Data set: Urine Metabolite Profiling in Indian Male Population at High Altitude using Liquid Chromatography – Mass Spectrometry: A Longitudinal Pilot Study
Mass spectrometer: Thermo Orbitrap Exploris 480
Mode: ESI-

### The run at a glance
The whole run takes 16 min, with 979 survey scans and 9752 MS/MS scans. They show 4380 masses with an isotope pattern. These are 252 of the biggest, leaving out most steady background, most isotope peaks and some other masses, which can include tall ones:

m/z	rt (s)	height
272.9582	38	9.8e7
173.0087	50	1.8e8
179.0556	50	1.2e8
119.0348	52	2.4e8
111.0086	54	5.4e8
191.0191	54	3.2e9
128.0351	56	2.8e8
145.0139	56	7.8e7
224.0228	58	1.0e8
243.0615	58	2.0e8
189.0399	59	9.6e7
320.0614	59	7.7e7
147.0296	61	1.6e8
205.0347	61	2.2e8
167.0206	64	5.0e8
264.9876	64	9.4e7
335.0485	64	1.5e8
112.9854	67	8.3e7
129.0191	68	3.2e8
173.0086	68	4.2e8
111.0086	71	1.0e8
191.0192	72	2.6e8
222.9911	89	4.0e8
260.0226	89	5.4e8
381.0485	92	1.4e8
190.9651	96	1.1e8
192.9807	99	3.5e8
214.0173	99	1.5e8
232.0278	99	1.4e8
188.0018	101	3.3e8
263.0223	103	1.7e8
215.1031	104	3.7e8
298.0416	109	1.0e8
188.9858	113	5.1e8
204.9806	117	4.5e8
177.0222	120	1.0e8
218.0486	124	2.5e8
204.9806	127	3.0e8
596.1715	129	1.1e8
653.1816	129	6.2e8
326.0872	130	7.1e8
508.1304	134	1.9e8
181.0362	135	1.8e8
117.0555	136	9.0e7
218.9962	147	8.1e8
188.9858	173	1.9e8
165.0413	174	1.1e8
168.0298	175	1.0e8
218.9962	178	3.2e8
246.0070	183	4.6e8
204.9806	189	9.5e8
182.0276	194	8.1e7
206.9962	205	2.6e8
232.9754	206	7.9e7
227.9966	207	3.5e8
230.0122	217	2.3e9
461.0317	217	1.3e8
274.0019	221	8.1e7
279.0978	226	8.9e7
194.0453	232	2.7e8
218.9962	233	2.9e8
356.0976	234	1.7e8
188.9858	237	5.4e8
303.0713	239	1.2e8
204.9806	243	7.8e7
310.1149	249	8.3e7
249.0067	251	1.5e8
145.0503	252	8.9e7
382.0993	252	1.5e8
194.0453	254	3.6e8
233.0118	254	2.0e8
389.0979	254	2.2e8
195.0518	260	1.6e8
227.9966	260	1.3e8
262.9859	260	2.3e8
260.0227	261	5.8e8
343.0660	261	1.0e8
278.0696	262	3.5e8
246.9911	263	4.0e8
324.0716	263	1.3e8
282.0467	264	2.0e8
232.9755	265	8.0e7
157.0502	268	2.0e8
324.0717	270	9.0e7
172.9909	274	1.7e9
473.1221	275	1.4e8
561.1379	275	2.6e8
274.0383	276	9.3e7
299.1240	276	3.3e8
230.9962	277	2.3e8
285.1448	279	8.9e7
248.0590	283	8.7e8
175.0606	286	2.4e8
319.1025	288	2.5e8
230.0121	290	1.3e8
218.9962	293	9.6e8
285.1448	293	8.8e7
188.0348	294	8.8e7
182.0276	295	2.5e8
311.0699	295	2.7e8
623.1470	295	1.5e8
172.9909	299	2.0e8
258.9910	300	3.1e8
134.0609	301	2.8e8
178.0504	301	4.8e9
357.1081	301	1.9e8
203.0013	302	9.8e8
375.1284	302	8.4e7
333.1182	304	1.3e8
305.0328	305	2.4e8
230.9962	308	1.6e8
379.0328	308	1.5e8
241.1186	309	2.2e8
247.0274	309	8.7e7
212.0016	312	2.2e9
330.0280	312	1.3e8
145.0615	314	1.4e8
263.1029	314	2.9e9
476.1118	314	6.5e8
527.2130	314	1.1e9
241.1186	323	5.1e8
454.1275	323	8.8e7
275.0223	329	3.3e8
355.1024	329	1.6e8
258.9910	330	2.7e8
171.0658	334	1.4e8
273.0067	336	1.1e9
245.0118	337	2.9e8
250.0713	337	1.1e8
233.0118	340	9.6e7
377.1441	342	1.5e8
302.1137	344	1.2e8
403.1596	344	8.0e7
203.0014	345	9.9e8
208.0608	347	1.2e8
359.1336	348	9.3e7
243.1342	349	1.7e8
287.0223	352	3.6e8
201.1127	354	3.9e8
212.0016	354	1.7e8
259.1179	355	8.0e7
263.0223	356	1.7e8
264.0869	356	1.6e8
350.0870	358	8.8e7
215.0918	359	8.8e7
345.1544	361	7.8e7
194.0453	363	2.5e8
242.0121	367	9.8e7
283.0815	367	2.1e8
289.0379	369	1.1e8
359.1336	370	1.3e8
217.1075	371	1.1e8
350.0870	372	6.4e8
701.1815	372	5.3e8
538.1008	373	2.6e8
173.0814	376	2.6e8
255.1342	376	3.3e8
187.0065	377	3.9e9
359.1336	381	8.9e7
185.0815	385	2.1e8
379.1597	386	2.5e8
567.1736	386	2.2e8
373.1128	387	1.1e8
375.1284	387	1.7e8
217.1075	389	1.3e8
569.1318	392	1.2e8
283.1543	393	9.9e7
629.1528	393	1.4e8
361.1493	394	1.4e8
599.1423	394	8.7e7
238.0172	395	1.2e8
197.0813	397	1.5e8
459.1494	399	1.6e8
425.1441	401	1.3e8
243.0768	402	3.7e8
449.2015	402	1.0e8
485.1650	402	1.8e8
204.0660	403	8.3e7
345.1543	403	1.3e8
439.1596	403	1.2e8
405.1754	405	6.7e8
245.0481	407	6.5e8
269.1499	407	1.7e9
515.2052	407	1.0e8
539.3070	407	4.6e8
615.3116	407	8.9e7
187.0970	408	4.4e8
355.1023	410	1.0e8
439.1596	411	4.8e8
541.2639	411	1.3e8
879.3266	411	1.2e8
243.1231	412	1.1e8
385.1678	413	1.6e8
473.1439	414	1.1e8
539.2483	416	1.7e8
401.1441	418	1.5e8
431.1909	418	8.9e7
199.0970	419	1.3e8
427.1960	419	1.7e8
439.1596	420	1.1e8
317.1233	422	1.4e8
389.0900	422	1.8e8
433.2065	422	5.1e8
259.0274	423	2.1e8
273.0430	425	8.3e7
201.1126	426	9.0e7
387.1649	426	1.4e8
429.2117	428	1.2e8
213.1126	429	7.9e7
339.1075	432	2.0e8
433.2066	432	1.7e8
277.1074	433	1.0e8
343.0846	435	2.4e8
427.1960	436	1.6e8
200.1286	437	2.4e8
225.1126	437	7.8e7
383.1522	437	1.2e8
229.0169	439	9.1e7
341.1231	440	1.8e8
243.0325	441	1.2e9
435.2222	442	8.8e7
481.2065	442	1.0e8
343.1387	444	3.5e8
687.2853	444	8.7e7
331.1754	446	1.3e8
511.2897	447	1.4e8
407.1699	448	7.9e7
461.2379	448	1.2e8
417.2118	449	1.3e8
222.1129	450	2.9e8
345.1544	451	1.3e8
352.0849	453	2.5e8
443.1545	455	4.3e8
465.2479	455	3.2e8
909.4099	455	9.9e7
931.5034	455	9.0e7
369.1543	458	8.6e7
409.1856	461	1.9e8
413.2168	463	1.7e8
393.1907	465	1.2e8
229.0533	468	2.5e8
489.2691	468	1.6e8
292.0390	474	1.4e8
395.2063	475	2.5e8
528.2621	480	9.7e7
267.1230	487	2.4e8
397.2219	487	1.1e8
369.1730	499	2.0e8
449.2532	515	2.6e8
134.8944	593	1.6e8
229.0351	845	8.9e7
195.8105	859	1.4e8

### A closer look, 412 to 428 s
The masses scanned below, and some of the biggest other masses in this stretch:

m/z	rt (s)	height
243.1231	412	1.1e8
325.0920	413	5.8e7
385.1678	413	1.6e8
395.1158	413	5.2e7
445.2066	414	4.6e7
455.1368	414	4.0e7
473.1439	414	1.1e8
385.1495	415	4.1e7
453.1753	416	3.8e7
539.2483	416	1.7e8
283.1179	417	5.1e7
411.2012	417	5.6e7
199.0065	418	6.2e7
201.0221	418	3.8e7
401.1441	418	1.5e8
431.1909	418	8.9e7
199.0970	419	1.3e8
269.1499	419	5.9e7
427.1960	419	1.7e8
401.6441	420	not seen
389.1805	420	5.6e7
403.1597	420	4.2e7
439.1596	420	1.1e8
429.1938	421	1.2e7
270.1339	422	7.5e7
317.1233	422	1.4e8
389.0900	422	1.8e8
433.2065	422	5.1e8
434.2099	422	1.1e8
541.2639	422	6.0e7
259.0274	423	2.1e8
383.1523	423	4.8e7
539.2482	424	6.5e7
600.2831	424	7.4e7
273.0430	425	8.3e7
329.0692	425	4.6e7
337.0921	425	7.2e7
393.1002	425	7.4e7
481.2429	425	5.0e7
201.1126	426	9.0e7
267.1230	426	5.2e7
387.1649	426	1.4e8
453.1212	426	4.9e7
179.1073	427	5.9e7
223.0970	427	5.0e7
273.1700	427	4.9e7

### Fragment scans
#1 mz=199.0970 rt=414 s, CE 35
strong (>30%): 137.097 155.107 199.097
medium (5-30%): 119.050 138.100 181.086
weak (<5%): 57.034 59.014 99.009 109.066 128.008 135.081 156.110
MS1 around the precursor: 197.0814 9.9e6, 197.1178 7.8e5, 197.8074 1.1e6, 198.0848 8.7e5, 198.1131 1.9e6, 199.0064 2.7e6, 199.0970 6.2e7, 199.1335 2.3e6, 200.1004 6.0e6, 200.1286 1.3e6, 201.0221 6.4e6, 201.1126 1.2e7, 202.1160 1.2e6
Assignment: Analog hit: Dodecanedioic acid | O=C(O)CCCCCCCCCCC(=O)O | [M-H]- | delta -30.0470 | -C2H6. Ion C10H15O4-, neutral C10H16O4. The link is tentative.

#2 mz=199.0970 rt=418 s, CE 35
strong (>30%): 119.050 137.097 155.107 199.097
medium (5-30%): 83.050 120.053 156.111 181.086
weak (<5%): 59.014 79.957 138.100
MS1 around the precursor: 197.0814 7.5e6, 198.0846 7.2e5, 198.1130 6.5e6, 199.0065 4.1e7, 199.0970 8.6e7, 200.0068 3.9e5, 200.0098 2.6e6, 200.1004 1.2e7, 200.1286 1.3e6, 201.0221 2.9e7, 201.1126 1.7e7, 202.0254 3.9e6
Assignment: The ion is C10H15O4-. (p = 1.00)

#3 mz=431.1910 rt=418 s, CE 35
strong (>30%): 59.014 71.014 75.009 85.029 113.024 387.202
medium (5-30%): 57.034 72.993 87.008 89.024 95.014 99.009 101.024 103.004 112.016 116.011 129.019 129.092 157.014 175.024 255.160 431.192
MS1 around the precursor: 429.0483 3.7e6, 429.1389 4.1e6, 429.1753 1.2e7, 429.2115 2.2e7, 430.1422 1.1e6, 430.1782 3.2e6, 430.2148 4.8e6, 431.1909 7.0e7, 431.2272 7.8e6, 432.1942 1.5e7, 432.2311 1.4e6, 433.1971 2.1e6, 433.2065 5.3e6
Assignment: Ion C20H31O10-, likely [M-H]- of C20H32O10; structure open. (p = 0.99)

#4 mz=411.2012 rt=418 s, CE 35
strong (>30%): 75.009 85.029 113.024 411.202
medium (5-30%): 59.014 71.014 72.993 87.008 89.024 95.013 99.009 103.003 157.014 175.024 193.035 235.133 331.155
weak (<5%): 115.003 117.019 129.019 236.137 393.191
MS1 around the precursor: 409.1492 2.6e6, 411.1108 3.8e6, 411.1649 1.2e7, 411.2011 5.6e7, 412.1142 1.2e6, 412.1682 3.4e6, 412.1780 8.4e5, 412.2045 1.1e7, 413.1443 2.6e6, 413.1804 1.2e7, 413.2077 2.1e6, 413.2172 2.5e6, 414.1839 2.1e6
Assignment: Level 3: related to the [M-H]- ion of Androsterone glucuronide, CC12CCC3C(CCC4CC(OC5OC(C(=O)O)C(O)C(O)C5O)CCC43C)C1CCC2=O, with -C4H6 (-54.0470 Da). Ion C21H31O8-, neutral C21H32O8. Treat the relationship as a lead only.

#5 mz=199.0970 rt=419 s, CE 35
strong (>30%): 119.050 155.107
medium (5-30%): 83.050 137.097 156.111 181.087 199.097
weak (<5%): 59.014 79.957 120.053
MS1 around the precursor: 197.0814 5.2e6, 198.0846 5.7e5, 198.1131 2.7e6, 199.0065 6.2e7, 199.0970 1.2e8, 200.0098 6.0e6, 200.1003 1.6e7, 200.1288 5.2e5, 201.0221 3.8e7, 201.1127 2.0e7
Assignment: The ion is C10H15O4-. (p = 1.00)

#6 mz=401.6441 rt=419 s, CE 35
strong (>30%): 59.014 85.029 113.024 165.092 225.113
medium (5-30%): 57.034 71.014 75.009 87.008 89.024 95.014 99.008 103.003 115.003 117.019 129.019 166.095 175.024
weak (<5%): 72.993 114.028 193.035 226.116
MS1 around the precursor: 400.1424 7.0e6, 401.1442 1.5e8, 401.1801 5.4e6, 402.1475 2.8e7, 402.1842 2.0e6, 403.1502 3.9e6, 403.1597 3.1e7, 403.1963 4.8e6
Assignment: Low-mass fragments fit 165.092 C10H13O2-, 113.024 C5H5O3-, 99.008 C4H3O3-, 85.029 C4H5O2-, 59.014 C2H3O2-. Commonly read as 113.024 (hexuronic acid or hexose fragment), though other structures fit.

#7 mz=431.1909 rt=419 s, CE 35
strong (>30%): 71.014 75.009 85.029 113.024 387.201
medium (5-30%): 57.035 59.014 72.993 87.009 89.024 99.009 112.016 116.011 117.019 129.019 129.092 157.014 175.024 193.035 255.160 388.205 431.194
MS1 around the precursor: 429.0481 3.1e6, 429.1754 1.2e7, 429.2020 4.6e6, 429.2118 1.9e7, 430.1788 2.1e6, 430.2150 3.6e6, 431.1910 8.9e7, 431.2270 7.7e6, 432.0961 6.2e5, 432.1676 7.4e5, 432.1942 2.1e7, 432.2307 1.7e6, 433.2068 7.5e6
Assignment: Ion C20H31O10-, likely [M-H]- of C20H32O10; structure open. (p = 0.99)

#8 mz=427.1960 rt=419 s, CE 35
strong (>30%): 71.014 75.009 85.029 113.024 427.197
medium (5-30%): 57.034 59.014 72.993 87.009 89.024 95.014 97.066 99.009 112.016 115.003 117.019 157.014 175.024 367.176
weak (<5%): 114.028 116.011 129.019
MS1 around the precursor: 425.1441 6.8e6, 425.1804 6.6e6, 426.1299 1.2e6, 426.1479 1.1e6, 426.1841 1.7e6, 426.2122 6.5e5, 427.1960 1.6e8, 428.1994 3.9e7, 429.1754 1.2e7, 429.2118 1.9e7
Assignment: Ion C21H31O9-, likely [M-H]- of C21H32O9; structure open. (p = 0.96)

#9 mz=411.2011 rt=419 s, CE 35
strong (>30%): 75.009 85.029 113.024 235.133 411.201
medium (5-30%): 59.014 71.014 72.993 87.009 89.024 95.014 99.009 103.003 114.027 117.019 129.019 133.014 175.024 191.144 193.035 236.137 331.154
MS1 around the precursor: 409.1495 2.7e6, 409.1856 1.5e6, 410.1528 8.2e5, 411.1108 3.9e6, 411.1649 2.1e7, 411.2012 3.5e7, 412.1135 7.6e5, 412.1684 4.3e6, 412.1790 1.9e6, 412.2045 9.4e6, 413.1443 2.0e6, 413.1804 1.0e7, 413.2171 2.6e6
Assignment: Ion C21H31O8-, likely [M-H]- of C21H32O8; structure open. (p = 0.99)

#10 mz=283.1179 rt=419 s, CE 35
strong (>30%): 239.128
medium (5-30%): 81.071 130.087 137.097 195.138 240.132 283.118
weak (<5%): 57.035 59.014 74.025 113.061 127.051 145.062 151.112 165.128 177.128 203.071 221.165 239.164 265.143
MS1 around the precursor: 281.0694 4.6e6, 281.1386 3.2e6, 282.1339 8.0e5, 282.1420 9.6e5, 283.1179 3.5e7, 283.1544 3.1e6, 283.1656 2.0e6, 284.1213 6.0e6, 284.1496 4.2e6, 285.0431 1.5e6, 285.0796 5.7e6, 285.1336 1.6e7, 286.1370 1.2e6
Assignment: Ion C14H19O6-, likely [M-H]- of C14H20O6; structure open. (p = 0.95).
Ranked candidates for C14H20O6 [M-H]-:
  Cc1c(CCCC(C)O)oc(CCC(=O)O)c1C(=O)O (0.18)
  CC1OC1C1(C(=O)O)CCCCC1(C(=O)O)C1OC1C (0.05)
  other (0.77)

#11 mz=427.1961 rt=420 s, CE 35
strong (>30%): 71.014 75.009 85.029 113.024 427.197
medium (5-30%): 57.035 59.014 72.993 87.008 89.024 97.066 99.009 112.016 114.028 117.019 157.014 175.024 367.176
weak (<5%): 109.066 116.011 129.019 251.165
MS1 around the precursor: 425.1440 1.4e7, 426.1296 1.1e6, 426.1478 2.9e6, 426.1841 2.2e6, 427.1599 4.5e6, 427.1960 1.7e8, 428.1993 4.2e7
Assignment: Ion C21H31O9-, likely [M-H]- of C21H32O9; structure open. (p = 0.96)

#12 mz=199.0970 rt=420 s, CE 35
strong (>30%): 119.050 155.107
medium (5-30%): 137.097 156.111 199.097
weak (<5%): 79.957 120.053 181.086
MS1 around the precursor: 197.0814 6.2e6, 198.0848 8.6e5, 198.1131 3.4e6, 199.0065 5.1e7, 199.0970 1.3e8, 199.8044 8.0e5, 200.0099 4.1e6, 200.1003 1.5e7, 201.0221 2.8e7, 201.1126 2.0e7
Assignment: The ion is C10H15O4-. (p = 1.00)

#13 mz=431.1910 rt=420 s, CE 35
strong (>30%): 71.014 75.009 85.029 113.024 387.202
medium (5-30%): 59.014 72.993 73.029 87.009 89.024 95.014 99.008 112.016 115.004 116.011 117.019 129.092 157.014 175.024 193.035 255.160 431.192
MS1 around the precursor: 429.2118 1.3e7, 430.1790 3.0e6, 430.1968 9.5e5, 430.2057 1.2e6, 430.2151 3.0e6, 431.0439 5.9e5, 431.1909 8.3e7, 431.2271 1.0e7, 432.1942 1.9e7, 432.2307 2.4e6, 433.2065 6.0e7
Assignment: Ion C20H31O10-, likely [M-H]- of C20H32O10; structure open. (p = 0.99)

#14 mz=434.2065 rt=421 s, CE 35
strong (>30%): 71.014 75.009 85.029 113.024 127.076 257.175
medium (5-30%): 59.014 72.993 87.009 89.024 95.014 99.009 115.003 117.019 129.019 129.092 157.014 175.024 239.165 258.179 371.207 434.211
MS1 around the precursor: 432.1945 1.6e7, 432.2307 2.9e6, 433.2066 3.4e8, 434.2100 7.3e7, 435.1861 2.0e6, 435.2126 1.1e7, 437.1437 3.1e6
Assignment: Ranked ion formulas (unconfirmed): C16H38NO8P2-, score 0.32. Low-mass fragments fit 127.076 C7H11O2-, 113.024 C5H5O3-, 85.029 C4H5O2-, 75.009 C2H3O3-, 71.014 C3H3O2-. Commonly read as 113.024 (hexuronic acid or hexose fragment), though other structures fit.

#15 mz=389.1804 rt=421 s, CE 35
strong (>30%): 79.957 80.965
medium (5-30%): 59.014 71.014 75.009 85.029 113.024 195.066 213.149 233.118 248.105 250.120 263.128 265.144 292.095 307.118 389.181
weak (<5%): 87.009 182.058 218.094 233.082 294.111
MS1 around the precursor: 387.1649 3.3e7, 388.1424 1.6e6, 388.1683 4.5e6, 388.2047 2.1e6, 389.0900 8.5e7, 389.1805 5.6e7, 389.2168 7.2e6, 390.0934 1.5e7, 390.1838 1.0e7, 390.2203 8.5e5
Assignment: Tentative composition C18H29O9-. This spectrum alone may not be enough to confirm it. Some main peaks are unassigned, so the spectrum may be mixed. The spectrum may be mixed.

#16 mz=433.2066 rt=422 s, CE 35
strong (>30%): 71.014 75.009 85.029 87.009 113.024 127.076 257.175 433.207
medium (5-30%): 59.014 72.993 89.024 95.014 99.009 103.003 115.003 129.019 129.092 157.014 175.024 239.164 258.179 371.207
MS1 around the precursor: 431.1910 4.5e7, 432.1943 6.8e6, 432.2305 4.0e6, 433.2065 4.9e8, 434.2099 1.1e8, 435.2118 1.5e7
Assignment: Ion C20H33O10-, likely [M-H]- of C20H34O10; structure open. (p = 0.98)

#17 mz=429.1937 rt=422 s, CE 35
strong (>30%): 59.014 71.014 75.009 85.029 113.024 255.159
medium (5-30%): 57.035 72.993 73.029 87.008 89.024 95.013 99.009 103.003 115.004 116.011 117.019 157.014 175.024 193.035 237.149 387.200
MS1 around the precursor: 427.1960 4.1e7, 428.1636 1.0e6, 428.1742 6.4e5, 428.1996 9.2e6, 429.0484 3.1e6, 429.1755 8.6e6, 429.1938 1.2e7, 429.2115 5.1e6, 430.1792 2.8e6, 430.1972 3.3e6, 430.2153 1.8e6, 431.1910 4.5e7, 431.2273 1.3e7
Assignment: Ranked ion formulas (unconfirmed): C21H33O7S-, score 0.78. The first would be C21H34O7S as [M-H]-. Low-mass fragments fit 113.024 C5H5O3-, 85.029 C4H5O2-, 75.009 C2H3O3-, 71.014 C3H3O2-, 59.014 C2H3O2-. Commonly read as 113.024 (hexuronic acid or hexose fragment), though other structures fit. The spectrum may be mixed.

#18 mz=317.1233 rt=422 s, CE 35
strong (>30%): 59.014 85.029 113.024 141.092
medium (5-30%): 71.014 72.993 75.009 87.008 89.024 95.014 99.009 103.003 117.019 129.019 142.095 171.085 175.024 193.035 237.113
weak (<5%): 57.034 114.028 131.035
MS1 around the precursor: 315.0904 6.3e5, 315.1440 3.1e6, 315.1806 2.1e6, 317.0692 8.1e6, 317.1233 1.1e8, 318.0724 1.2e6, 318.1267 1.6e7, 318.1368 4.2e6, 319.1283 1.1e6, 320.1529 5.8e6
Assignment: Ion C14H21O8-, likely [M-H]- of C14H22O8; structure open. (p = 0.99)

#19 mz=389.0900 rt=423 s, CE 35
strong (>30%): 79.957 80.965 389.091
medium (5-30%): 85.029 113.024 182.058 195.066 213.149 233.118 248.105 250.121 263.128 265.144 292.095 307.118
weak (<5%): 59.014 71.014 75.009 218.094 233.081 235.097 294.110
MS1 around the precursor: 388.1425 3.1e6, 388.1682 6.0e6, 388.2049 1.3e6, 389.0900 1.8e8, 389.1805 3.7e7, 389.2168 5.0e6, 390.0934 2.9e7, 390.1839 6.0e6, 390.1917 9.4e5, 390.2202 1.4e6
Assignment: Ion C16H21O9S-, likely [M-H]- of C16H22O9S; structure open. (p = 0.96)

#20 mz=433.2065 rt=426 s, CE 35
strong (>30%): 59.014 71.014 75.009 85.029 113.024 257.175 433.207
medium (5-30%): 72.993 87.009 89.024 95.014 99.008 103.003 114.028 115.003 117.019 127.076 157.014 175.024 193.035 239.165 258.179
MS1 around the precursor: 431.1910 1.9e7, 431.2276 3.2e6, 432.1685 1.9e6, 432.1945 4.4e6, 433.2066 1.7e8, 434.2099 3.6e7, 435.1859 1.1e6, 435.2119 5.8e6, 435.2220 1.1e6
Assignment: Ion C20H33O10-, likely [M-H]- of C20H34O10; structure open. (p = 0.98)

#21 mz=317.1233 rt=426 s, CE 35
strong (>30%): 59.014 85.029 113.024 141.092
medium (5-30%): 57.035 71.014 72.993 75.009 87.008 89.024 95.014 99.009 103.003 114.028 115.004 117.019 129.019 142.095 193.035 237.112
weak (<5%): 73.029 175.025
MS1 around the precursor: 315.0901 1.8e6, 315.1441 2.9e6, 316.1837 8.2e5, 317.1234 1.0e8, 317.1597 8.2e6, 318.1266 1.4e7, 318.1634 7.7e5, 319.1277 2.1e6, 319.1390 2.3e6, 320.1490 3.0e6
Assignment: Ion C14H21O8-, likely [M-H]- of C14H22O8; structure open. (p = 0.99)

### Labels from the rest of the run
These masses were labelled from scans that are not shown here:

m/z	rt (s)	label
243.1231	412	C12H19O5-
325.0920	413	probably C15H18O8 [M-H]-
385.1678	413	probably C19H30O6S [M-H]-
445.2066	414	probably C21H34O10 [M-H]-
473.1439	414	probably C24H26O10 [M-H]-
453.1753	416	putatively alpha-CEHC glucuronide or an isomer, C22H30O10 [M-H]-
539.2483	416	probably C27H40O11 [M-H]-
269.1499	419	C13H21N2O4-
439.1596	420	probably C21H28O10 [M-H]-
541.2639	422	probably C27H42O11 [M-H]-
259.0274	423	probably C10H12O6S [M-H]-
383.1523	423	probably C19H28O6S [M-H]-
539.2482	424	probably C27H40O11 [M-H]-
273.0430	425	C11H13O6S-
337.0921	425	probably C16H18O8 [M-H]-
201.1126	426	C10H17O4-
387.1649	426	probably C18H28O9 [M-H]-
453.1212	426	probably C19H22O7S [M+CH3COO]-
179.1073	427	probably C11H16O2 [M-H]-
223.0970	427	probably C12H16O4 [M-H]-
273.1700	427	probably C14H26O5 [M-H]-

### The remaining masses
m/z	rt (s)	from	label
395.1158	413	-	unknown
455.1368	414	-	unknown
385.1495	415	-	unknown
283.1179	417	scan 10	probably C14H20O6 [M-H]-
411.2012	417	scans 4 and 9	probably C21H32O8 [M-H]-
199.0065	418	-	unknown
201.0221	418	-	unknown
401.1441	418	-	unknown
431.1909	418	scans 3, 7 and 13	probably C20H32O10 [M-H]-
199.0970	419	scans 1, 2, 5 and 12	probably C10H16O4 [M-H]-
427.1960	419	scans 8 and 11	probably C21H32O9 [M-H]-
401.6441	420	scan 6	unknown
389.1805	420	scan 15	tentatively C18H29O9- (the spectrum may be mixed)
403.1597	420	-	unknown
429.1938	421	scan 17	unknown
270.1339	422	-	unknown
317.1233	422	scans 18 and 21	probably C14H22O8 [M-H]-
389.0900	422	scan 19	probably C16H22O9S [M-H]-
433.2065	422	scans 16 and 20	probably C20H34O10 [M-H]-
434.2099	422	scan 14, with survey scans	probably an isotope peak of 433.2065
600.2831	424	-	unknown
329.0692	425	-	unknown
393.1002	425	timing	probably [M-H]- of the molecule that gives 453.1212 (C19H22O7S)
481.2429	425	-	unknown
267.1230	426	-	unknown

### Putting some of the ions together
- At 426 s, 2 masses probably come from one molecule, C19H22O7S: 453.1212 [M+CH3COO]- and 393.1002 [M-H]-.